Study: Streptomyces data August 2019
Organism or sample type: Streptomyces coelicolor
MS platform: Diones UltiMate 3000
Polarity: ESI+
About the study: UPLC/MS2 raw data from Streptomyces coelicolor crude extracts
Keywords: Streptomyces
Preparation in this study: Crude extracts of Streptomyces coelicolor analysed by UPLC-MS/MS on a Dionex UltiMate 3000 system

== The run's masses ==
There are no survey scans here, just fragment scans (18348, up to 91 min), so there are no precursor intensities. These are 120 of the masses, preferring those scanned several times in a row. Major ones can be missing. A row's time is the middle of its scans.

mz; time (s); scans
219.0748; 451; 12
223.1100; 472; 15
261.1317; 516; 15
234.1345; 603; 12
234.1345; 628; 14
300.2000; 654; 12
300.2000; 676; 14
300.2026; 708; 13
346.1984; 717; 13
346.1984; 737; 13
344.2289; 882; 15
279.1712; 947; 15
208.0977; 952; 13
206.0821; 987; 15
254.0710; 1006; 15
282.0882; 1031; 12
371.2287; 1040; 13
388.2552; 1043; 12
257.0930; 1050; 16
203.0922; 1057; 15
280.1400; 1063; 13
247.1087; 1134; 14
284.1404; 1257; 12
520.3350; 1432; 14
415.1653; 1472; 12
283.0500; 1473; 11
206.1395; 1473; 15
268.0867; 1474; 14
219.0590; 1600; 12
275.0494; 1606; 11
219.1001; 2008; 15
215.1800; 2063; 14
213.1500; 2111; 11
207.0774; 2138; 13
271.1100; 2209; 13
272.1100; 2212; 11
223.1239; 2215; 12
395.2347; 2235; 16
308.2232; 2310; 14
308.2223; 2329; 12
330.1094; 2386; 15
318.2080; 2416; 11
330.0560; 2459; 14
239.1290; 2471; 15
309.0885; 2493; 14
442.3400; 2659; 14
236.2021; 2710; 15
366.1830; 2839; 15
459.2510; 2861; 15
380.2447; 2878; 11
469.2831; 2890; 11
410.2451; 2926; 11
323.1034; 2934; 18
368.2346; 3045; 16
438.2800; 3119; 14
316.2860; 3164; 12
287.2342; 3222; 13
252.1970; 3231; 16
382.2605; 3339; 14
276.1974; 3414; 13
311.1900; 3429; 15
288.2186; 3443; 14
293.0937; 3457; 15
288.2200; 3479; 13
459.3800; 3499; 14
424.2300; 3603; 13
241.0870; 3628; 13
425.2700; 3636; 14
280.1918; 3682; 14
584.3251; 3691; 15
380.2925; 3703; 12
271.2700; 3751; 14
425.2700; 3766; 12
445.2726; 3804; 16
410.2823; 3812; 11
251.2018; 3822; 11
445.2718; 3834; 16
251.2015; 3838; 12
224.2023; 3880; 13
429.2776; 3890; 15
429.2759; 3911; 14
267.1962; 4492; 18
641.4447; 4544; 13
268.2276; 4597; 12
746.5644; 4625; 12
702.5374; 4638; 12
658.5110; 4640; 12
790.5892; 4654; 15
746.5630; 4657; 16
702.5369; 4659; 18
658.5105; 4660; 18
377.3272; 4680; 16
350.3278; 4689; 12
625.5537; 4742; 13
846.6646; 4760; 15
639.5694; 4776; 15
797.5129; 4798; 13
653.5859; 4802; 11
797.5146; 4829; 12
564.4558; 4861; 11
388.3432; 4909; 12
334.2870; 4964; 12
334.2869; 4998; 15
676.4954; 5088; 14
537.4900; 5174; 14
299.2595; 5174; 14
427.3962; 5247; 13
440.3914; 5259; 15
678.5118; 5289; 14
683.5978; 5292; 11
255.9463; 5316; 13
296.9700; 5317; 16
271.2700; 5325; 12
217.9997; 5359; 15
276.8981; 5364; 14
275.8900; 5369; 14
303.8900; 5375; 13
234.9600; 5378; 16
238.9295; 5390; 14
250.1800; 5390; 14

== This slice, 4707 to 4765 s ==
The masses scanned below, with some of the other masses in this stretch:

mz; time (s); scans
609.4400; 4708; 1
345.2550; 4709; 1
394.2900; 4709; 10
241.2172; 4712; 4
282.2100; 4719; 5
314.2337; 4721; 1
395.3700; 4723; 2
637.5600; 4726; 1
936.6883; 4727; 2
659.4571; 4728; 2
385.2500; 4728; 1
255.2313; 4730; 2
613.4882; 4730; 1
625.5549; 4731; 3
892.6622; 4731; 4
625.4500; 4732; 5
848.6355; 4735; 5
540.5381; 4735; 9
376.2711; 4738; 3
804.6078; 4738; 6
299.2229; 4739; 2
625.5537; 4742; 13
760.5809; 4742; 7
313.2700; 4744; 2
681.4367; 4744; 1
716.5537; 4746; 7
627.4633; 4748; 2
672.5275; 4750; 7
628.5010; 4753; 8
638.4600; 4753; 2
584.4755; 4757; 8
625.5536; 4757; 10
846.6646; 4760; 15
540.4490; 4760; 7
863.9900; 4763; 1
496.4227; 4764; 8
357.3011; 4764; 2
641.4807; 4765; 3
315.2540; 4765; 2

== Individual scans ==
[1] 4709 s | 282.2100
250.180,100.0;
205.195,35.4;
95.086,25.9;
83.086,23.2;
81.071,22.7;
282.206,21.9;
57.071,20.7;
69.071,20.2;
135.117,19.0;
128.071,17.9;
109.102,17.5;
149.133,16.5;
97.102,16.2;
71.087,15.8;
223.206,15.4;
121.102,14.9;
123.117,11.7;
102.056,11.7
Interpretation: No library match. No confident formula. Low-mass fragments fit 81.071 C6H9+, 71.087 C5H11+, 69.071 C5H9+.

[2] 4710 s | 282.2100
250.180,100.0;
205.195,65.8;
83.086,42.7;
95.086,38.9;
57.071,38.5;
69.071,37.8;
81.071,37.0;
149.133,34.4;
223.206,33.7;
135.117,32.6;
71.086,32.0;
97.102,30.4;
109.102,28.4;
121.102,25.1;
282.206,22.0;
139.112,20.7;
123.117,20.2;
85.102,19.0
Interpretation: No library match. No confident formula. Low-mass fragments fit 81.071 C6H9+, 71.086 C5H11+, 69.071 C5H9+.

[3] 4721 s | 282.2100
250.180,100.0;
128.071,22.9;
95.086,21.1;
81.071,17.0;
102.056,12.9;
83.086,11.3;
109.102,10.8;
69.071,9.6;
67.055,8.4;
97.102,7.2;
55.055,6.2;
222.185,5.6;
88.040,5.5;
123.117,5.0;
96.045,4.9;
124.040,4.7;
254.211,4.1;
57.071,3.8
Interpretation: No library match. No confident formula. Low-mass fragments fit 81.071 C6H9+, 69.071 C5H9+, 67.055 C5H7+.

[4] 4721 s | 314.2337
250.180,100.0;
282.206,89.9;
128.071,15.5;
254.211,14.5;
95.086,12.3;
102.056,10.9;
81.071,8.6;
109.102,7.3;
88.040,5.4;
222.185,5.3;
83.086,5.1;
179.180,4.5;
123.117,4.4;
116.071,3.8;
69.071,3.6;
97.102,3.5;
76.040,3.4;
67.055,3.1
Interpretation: Best ion formula, uncertain: C17H32NO4+.

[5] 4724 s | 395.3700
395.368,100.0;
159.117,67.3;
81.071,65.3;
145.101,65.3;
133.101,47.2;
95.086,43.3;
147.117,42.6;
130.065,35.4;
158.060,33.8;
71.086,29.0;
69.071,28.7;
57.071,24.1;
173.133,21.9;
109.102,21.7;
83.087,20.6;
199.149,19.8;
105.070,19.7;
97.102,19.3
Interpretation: C29H47+; most likely C29H50O2 as [M+H-2H2O]+. No structure assigned. (p = 0.85). Likely class: Steroids and steroid derivatives.
Peak assignments:
  m/z 395.368 C29H47+ (precursor)
  m/z 199.149 C15H19+
  m/z 173.133 C13H17+
  m/z 147.117 C11H15+
  m/z 145.101 C11H13+
  m/z 133.101 C10H13+
  m/z 109.102 C8H13+
  m/z 105.070 C8H9+
  m/z 97.102 C7H13+
  m/z 95.086 C7H11+
  m/z 83.087 C6H11+
  m/z 81.071 C6H9+
  m/z 71.086 C5H11+
  m/z 69.071 C5H9+
  m/z 57.071 C4H9+

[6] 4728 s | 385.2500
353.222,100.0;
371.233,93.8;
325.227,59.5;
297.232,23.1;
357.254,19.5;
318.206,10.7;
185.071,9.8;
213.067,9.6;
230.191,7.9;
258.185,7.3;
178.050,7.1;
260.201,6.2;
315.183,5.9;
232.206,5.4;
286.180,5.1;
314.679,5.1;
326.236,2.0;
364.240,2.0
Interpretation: Best ion formula, uncertain: C23H33N2O3+.

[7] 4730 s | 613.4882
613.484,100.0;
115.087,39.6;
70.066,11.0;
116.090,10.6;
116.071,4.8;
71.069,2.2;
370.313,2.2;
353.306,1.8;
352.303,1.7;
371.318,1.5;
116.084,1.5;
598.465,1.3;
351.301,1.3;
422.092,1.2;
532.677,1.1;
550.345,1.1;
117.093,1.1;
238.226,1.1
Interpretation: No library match. No confident formula. Low-mass fragments fit 116.071 C5H10NO2+, 115.087 C5H11N2O+, 70.066 C4H8N+. Often a marker: 70.066 (proline immonium); isomers are possible.

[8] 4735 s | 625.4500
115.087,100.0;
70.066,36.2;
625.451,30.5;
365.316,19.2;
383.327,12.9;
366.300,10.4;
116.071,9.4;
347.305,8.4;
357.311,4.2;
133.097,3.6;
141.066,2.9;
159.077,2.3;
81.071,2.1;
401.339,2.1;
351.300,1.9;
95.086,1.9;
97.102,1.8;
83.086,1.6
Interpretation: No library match. No confident formula. Low-mass fragments fit 116.071 C5H10NO2+, 115.087 C5H11N2O+, 70.066 C4H8N+. Often a marker: 70.066 (proline immonium); isomers are possible.

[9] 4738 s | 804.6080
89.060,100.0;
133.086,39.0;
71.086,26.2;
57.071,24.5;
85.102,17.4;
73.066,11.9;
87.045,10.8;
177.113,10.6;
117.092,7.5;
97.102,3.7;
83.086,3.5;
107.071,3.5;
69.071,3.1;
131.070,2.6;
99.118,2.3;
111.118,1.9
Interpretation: [M+NH4]+ of C40H82O14; a weak lead is CCCCCCCCCCCCCCOCCOCCOCCOCCOCCOCCOCCOCCOCCOCCOCCOCCOCCO or something close to it. (p = 0.52). Likely class: Organooxygen compounds.
Peak assignments:
  m/z 177.113 C8H17O4+
  m/z 133.086 C6H13O3+
  m/z 117.092 C6H13O2+
  m/z 89.060 C4H9O2+
  m/z 87.045 C4H7O2+
  m/z 85.102 C6H13+
  m/z 73.066 C4H9O+
  m/z 71.086 C5H11+
  m/z 57.071 C4H9+

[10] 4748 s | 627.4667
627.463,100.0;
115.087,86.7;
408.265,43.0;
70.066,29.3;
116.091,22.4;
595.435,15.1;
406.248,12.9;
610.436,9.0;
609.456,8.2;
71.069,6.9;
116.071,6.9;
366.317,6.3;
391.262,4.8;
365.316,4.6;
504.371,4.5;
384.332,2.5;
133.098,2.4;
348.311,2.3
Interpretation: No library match. No confident formula. Low-mass fragments fit 116.071 C5H10NO2+, 115.087 C5H11N2O+, 70.066 C4H8N+. Often a marker: 70.066 (proline immonium); isomers are possible.

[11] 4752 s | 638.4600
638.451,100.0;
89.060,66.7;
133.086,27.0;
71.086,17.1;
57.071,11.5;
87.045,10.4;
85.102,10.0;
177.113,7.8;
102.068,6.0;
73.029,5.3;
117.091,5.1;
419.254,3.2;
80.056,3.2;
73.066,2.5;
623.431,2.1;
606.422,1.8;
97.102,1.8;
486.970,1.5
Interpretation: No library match. No confident formula. Low-mass fragments fit 89.060 C4H9O2+, 87.045 C4H7O2+, 85.102 C6H13+, 73.029 C3H5O2+, 71.086 C5H11+, 57.071 C4H9+. Often a marker: 89.060 (polyethylene glycol unit); isomers are possible.

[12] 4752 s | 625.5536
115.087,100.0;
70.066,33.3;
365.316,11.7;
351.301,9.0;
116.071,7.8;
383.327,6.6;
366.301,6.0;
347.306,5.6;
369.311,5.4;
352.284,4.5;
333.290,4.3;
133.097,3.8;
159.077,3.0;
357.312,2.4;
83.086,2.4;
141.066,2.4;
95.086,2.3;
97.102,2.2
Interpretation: [M+H]+ of C37H72N2O5; a weak lead is CCCCCCCCCCCCCCCC(=O)OC(CCCCCCCCCCCCC)CC(=O)NC(CCCN)C(=O)O or something close to it. (p = 0.52). Likely class: Carboxylic acids and derivatives.
Peak assignments:
  m/z 116.071 C5H10NO2+
  m/z 115.087 C5H11N2O+
  m/z 70.066 C4H8N+
Candidates for C37H72N2O5 [M+H]+, with the chance of each:
  CCCCCCCCCCCCCCCC(=O)OC(CCCCCCCCCCCCC)CC(=O)NC(CCCN)C(=O)O 0.42
  CCCCCCCCCCCCCCCC(=O)OC(CCCCCCCC)CCCCCCC(=O)NC(CCCN)C(=O)O 0.04
  something else 0.54

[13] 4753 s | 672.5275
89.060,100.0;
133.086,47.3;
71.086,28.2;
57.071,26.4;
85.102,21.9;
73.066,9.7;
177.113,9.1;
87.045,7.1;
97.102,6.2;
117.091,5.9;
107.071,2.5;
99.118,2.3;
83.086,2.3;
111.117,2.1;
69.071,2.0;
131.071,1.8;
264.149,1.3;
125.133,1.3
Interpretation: [M+NH4]+ of C34H70O11; a weak lead is CCCCCCCCCCCCCCOCCOCCOCCOCCOCCOCCOCCOCCOCCOCCO or something close to it. (p = 0.60). Likely class: Organooxygen compounds.
Peak assignments:
  m/z 177.113 C8H17O4+
  m/z 133.086 C6H13O3+
  m/z 117.091 C6H13O2+
  m/z 97.102 C7H13+
  m/z 89.060 C4H9O2+
  m/z 87.045 C4H7O2+
  m/z 85.102 C6H13+
  m/z 73.066 C4H9O+
  m/z 71.086 C5H11+
  m/z 57.071 C4H9+

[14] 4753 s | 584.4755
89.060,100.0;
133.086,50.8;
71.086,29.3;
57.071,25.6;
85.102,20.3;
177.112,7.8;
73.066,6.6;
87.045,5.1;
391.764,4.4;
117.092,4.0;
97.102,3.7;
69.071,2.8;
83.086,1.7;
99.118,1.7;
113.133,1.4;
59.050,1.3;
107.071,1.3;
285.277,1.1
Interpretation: [M+NH4]+ of C30H62O9; a weak lead is CCCCCCCCCCCCCCOCCOCCOCCOCCOCCOCCOCCOCCO or something close to it. (p = 0.61). Likely class: Organooxygen compounds.
Peak assignments:
  m/z 177.112 C8H17O4+
  m/z 133.086 C6H13O3+
  m/z 89.060 C4H9O2+
  m/z 87.045 C4H7O2+
  m/z 85.102 C6H13+
  m/z 73.066 C4H9O+
  m/z 71.086 C5H11+
  m/z 57.071 C4H9+

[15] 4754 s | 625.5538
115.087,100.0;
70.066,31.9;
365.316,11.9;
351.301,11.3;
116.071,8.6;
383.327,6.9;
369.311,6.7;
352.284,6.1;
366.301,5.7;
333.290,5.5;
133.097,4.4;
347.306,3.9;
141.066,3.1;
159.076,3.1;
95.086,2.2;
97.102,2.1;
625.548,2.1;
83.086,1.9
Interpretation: [M+H]+ of C37H72N2O5; a weak lead is CCCCCCCCCCCCCCCC(=O)OC(CCCCCCCCCCCCC)CC(=O)NC(CCCN)C(=O)O or something close to it. (p = 0.52). Likely class: Carboxylic acids and derivatives.
Peak assignments:
  m/z 625.548 C37H73N2O5+ (precursor)
  m/z 133.097 C5H13N2O2+
  m/z 116.071 C5H10NO2+
  m/z 115.087 C5H11N2O+
  m/z 70.066 C4H8N+
Candidates for C37H72N2O5 [M+H]+, with the chance of each:
  CCCCCCCCCCCCCCCC(=O)OC(CCCCCCCCCCCCC)CC(=O)NC(CCCN)C(=O)O 0.42
  CCCCCCCCCCCCCCCC(=O)OC(CCCCCCCC)CCCCCCC(=O)NC(CCCN)C(=O)O 0.04
  something else 0.54

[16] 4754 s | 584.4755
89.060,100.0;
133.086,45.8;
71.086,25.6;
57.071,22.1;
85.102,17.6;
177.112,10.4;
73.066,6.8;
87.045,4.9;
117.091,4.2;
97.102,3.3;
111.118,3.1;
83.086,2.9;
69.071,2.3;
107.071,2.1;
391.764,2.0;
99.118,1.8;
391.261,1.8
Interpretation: [M+NH4]+ of C30H62O9; a weak lead is CCCCCCCCCCCCCCOCCOCCOCCOCCOCCOCCOCCOCCO or something close to it. (p = 0.61). Likely class: Organooxygen compounds.
Peak assignments:
  m/z 177.112 C8H17O4+
  m/z 133.086 C6H13O3+
  m/z 117.091 C6H13O2+
  m/z 89.060 C4H9O2+
  m/z 87.045 C4H7O2+
  m/z 85.102 C6H13+
  m/z 73.066 C4H9O+
  m/z 71.086 C5H11+
  m/z 57.071 C4H9+

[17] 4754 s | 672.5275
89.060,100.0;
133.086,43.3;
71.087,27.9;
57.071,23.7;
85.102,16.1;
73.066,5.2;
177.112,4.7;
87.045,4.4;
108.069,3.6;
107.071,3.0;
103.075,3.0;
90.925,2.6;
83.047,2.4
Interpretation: [M+NH4]+ of C34H70O11; a weak lead is CCCCCCCCCCCCCCOCCOCCOCCOCCOCCOCCOCCOCCOCCOCCO or something close to it. (p = 0.60). Likely class: Organooxygen compounds.
Peak assignments:
  m/z 177.112 C8H17O4+
  m/z 133.086 C6H13O3+
  m/z 89.060 C4H9O2+
  m/z 87.045 C4H7O2+
  m/z 85.102 C6H13+
  m/z 73.066 C4H9O+
  m/z 71.087 C5H11+
  m/z 57.071 C4H9+

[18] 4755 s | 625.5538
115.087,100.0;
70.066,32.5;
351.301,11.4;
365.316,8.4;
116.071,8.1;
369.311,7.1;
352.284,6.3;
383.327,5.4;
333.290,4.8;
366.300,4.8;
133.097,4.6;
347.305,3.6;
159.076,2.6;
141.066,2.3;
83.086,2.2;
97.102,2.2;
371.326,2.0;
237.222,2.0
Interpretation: [M+H]+ of C37H72N2O5; a weak lead is CCCCCCCCCCCCCCCC(=O)OC(CCCCCCCCCCCCC)CC(=O)NC(CCCN)C(=O)O or something close to it. (p = 0.52). Likely class: Carboxylic acids and derivatives.
Peak assignments:
  m/z 133.097 C5H13N2O2+
  m/z 116.071 C5H10NO2+
  m/z 115.087 C5H11N2O+
  m/z 70.066 C4H8N+
Candidates for C37H72N2O5 [M+H]+, with the chance of each:
  CCCCCCCCCCCCCCCC(=O)OC(CCCCCCCCCCCCC)CC(=O)NC(CCCN)C(=O)O 0.42
  CCCCCCCCCCCCCCCC(=O)OC(CCCCCCCC)CCCCCCC(=O)NC(CCCN)C(=O)O 0.04
  something else 0.54

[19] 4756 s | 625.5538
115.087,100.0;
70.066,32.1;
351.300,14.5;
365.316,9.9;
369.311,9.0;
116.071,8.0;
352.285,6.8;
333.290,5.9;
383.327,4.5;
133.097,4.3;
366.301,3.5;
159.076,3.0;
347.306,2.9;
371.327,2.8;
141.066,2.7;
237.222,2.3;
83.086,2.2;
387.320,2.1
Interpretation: [M+H]+ of C37H72N2O5; a weak lead is CCCCCCCCCCCCCCCC(=O)OC(CCCCCCCCCCCCC)CC(=O)NC(CCCN)C(=O)O or something close to it. (p = 0.52). Likely class: Carboxylic acids and derivatives.
Peak assignments:
  m/z 133.097 C5H13N2O2+
  m/z 116.071 C5H10NO2+
  m/z 115.087 C5H11N2O+
  m/z 70.066 C4H8N+
Candidates for C37H72N2O5 [M+H]+, with the chance of each:
  CCCCCCCCCCCCCCCC(=O)OC(CCCCCCCCCCCCC)CC(=O)NC(CCCN)C(=O)O 0.42
  CCCCCCCCCCCCCCCC(=O)OC(CCCCCCCC)CCCCCCC(=O)NC(CCCN)C(=O)O 0.04
  something else 0.54

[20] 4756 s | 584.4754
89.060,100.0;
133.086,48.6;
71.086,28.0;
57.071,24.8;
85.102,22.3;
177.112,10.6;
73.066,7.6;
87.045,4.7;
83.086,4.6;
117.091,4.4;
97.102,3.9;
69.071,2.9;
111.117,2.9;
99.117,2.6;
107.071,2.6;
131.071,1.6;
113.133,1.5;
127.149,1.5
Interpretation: [M+NH4]+ of C30H62O9; a weak lead is CCCCCCCCCCCCCCOCCOCCOCCOCCOCCOCCOCCOCCO or something close to it. (p = 0.61). Likely class: Organooxygen compounds.
Peak assignments:
  m/z 133.086 C6H13O3+
  m/z 117.091 C6H13O2+
  m/z 89.060 C4H9O2+
  m/z 87.045 C4H7O2+
  m/z 85.102 C6H13+
  m/z 83.086 C6H11+
  m/z 73.066 C4H9O+
  m/z 71.086 C5H11+
  m/z 57.071 C4H9+

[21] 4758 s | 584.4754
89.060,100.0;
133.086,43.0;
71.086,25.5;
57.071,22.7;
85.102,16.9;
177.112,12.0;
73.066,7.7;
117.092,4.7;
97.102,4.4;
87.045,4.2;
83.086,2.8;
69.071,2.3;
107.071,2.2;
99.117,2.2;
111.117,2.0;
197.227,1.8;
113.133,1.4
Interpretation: [M+NH4]+ of C30H62O9; a weak lead is CCCCCCCCCCCCCCOCCOCCOCCOCCOCCOCCOCCOCCO or something close to it. (p = 0.61). Likely class: Organooxygen compounds.
Peak assignments:
  m/z 177.112 C8H17O4+
  m/z 133.086 C6H13O3+
  m/z 117.092 C6H13O2+
  m/z 97.102 C7H13+
  m/z 89.060 C4H9O2+
  m/z 87.045 C4H7O2+
  m/z 85.102 C6H13+
  m/z 73.066 C4H9O+
  m/z 71.086 C5H11+
  m/z 57.071 C4H9+

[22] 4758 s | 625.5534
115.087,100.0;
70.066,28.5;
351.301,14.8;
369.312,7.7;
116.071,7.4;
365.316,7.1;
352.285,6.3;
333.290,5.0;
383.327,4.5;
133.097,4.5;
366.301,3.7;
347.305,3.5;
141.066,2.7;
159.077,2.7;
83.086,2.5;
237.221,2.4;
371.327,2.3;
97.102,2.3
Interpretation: [M+H]+ of C37H72N2O5; a weak lead is CCCCCCCCCCCCCCCC(=O)OC(CCCCCCCCCCCCC)CC(=O)NC(CCCN)C(=O)O or something close to it. (p = 0.52). Likely class: Carboxylic acids and derivatives.
Peak assignments:
  m/z 369.312 C21H41N2O3+
  m/z 133.097 C5H13N2O2+
  m/z 116.071 C5H10NO2+
  m/z 115.087 C5H11N2O+
  m/z 70.066 C4H8N+
Candidates for C37H72N2O5 [M+H]+, with the chance of each:
  CCCCCCCCCCCCCCCC(=O)OC(CCCCCCCCCCCCC)CC(=O)NC(CCCN)C(=O)O 0.42
  CCCCCCCCCCCCCCCC(=O)OC(CCCCCCCC)CCCCCCC(=O)NC(CCCN)C(=O)O 0.04
  something else 0.54

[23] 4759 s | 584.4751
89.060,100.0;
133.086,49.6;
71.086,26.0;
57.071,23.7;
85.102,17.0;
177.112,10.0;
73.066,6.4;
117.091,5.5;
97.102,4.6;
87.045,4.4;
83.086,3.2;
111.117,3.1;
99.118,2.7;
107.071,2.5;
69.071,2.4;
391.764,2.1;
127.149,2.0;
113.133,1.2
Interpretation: [M+NH4]+ of C30H62O9; a weak lead is CCCCCCCCCCCCCCOCCOCCOCCOCCOCCOCCOCCOCCO or something close to it. (p = 0.61). Likely class: Organooxygen compounds.
Peak assignments:
  m/z 177.112 C8H17O4+
  m/z 133.086 C6H13O3+
  m/z 117.091 C6H13O2+
  m/z 97.102 C7H13+
  m/z 89.060 C4H9O2+
  m/z 87.045 C4H7O2+
  m/z 85.102 C6H13+
  m/z 73.066 C4H9O+
  m/z 71.086 C5H11+
  m/z 57.071 C4H9+

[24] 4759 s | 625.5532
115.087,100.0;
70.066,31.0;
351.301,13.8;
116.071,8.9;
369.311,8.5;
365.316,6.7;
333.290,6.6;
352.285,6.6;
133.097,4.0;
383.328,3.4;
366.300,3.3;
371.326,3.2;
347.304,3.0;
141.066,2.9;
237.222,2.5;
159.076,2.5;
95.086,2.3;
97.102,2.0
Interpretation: [M+H]+ of C37H72N2O5; a weak lead is CCCCCCCCCCCCCCCC(=O)OC(CCCCCCCCCCCCC)CC(=O)NC(CCCN)C(=O)O or something close to it. (p = 0.52). Likely class: Carboxylic acids and derivatives.
Peak assignments:
  m/z 133.097 C5H13N2O2+
  m/z 116.071 C5H10NO2+
  m/z 115.087 C5H11N2O+
  m/z 70.066 C4H8N+
Candidates for C37H72N2O5 [M+H]+, with the chance of each:
  CCCCCCCCCCCCCCCC(=O)OC(CCCCCCCCCCCCC)CC(=O)NC(CCCN)C(=O)O 0.42
  CCCCCCCCCCCCCCCC(=O)OC(CCCCCCCC)CCCCCCC(=O)NC(CCCN)C(=O)O 0.04
  something else 0.54

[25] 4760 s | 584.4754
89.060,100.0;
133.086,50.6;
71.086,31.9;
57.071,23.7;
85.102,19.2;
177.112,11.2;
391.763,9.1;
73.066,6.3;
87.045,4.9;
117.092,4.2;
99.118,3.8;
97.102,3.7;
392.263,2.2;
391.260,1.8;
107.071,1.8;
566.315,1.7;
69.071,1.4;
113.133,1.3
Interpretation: [M+NH4]+ of C30H62O9; a weak lead is CCCCCCCCCCCCCCOCCOCCOCCOCCOCCOCCOCCOCCO or something close to it. (p = 0.61). Likely class: Organooxygen compounds.
Peak assignments:
  m/z 177.112 C8H17O4+
  m/z 133.086 C6H13O3+
  m/z 117.092 C6H13O2+
  m/z 89.060 C4H9O2+
  m/z 87.045 C4H7O2+
  m/z 85.102 C6H13+
  m/z 73.066 C4H9O+
  m/z 71.086 C5H11+
  m/z 57.071 C4H9+

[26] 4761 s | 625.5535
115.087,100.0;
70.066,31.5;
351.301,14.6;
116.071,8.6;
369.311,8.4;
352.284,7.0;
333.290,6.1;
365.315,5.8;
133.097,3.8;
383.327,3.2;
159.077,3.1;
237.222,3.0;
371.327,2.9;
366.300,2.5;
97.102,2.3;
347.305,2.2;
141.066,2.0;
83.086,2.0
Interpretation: [M+H]+ of C37H72N2O5; a weak lead is CCCCCCCCCCCCCCCC(=O)OC(CCCCCCCCCCCCC)CC(=O)NC(CCCN)C(=O)O or something close to it. (p = 0.52). Likely class: Carboxylic acids and derivatives.
Peak assignments:
  m/z 116.071 C5H10NO2+
  m/z 115.087 C5H11N2O+
  m/z 70.066 C4H8N+
Candidates for C37H72N2O5 [M+H]+, with the chance of each:
  CCCCCCCCCCCCCCCC(=O)OC(CCCCCCCCCCCCC)CC(=O)NC(CCCN)C(=O)O 0.42
  CCCCCCCCCCCCCCCC(=O)OC(CCCCCCCC)CCCCCCC(=O)NC(CCCN)C(=O)O 0.04
  something else 0.54

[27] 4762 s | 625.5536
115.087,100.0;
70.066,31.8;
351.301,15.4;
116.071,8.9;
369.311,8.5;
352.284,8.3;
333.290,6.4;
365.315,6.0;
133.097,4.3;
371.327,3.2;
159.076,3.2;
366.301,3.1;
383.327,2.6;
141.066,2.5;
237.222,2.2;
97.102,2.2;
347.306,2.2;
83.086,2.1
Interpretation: [M+H]+ of C37H72N2O5; a weak lead is CCCCCCCCCCCCCCCC(=O)OC(CCCCCCCCCCCCC)CC(=O)NC(CCCN)C(=O)O or something close to it. (p = 0.52). Likely class: Carboxylic acids and derivatives.
Peak assignments:
  m/z 133.097 C5H13N2O2+
  m/z 116.071 C5H10NO2+
  m/z 115.087 C5H11N2O+
  m/z 70.066 C4H8N+
Candidates for C37H72N2O5 [M+H]+, with the chance of each:
  CCCCCCCCCCCCCCCC(=O)OC(CCCCCCCCCCCCC)CC(=O)NC(CCCN)C(=O)O 0.42
  CCCCCCCCCCCCCCCC(=O)OC(CCCCCCCC)CCCCCCC(=O)NC(CCCN)C(=O)O 0.04
  something else 0.54

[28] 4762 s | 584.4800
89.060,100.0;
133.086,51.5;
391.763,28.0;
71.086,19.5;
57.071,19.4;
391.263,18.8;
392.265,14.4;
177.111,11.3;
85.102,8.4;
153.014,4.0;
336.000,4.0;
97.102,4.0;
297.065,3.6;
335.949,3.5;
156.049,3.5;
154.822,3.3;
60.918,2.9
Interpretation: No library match. No confident formula. Low-mass fragments fit 89.060 C4H9O2+, 85.102 C6H13+, 71.086 C5H11+, 57.071 C4H9+. Often a marker: 89.060 (polyethylene glycol unit); isomers are possible.

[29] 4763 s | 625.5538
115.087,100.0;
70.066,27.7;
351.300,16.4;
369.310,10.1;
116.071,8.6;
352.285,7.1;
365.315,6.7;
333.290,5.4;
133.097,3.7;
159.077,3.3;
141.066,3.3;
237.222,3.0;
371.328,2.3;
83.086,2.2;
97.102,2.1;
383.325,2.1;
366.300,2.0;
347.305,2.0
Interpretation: [M+H]+ of C37H72N2O5; a weak lead is CCCCCCCCCCCCCCCC(=O)OC(CCCCCCCCCCCCC)CC(=O)NC(CCCN)C(=O)O or something close to it. (p = 0.52). Likely class: Carboxylic acids and derivatives.
Peak assignments:
  m/z 116.071 C5H10NO2+
  m/z 115.087 C5H11N2O+
  m/z 70.066 C4H8N+
Candidates for C37H72N2O5 [M+H]+, with the chance of each:
  CCCCCCCCCCCCCCCC(=O)OC(CCCCCCCCCCCCC)CC(=O)NC(CCCN)C(=O)O 0.42
  CCCCCCCCCCCCCCCC(=O)OC(CCCCCCCC)CCCCCCC(=O)NC(CCCN)C(=O)O 0.04
  something else 0.54

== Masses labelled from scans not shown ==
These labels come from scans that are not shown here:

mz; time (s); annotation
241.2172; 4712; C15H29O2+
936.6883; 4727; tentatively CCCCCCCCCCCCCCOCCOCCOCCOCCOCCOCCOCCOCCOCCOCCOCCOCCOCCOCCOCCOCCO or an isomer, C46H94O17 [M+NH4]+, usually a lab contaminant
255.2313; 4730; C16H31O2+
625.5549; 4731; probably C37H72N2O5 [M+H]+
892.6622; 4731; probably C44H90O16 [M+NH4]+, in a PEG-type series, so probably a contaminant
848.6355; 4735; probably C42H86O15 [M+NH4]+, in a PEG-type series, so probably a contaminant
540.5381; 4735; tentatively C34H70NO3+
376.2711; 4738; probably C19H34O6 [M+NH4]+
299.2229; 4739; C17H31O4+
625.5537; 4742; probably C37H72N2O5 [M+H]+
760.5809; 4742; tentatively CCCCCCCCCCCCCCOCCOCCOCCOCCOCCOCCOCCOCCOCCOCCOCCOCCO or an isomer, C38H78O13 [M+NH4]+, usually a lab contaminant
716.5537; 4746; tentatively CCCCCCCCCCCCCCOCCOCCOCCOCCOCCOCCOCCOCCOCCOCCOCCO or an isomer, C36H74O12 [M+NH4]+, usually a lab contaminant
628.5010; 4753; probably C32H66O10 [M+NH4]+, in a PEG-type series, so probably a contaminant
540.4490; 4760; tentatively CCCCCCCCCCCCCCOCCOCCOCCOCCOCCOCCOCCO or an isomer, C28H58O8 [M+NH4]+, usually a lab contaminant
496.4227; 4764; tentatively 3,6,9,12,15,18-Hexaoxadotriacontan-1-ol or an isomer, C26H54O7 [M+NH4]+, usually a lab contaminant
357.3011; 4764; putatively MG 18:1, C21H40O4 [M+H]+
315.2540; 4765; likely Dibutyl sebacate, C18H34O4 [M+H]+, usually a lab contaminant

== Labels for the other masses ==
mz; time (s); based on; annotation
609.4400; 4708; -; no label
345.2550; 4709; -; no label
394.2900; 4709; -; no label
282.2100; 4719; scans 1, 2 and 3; no label
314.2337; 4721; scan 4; tentatively C17H32NO4+
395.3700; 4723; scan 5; probably C29H50O2 [M+H-2H2O]+
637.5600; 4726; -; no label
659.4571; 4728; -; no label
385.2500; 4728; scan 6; tentatively C23H33N2O3+
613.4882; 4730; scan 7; no label
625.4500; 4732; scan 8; no label
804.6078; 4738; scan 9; tentatively CCCCCCCCCCCCCCOCCOCCOCCOCCOCCOCCOCCOCCOCCOCCOCCOCCOCCO or an isomer, C40H82O14 [M+NH4]+, usually a lab contaminant
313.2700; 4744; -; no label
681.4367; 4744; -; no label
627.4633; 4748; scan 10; no label
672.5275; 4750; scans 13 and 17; tentatively CCCCCCCCCCCCCCOCCOCCOCCOCCOCCOCCOCCOCCOCCOCCO or an isomer, C34H70O11 [M+NH4]+, usually a lab contaminant
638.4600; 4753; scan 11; no label
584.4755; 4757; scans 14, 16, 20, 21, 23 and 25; tentatively CCCCCCCCCCCCCCOCCOCCOCCOCCOCCOCCOCCOCCO or an isomer, C30H62O9 [M+NH4]+, usually a lab contaminant
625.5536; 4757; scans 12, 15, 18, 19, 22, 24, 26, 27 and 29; tentatively CCCCCCCCCCCCCCCC(=O)OC(CCCCCCCCCCCCC)CC(=O)NC(CCCN)C(=O)O or an isomer, C37H72N2O5 [M+H]+
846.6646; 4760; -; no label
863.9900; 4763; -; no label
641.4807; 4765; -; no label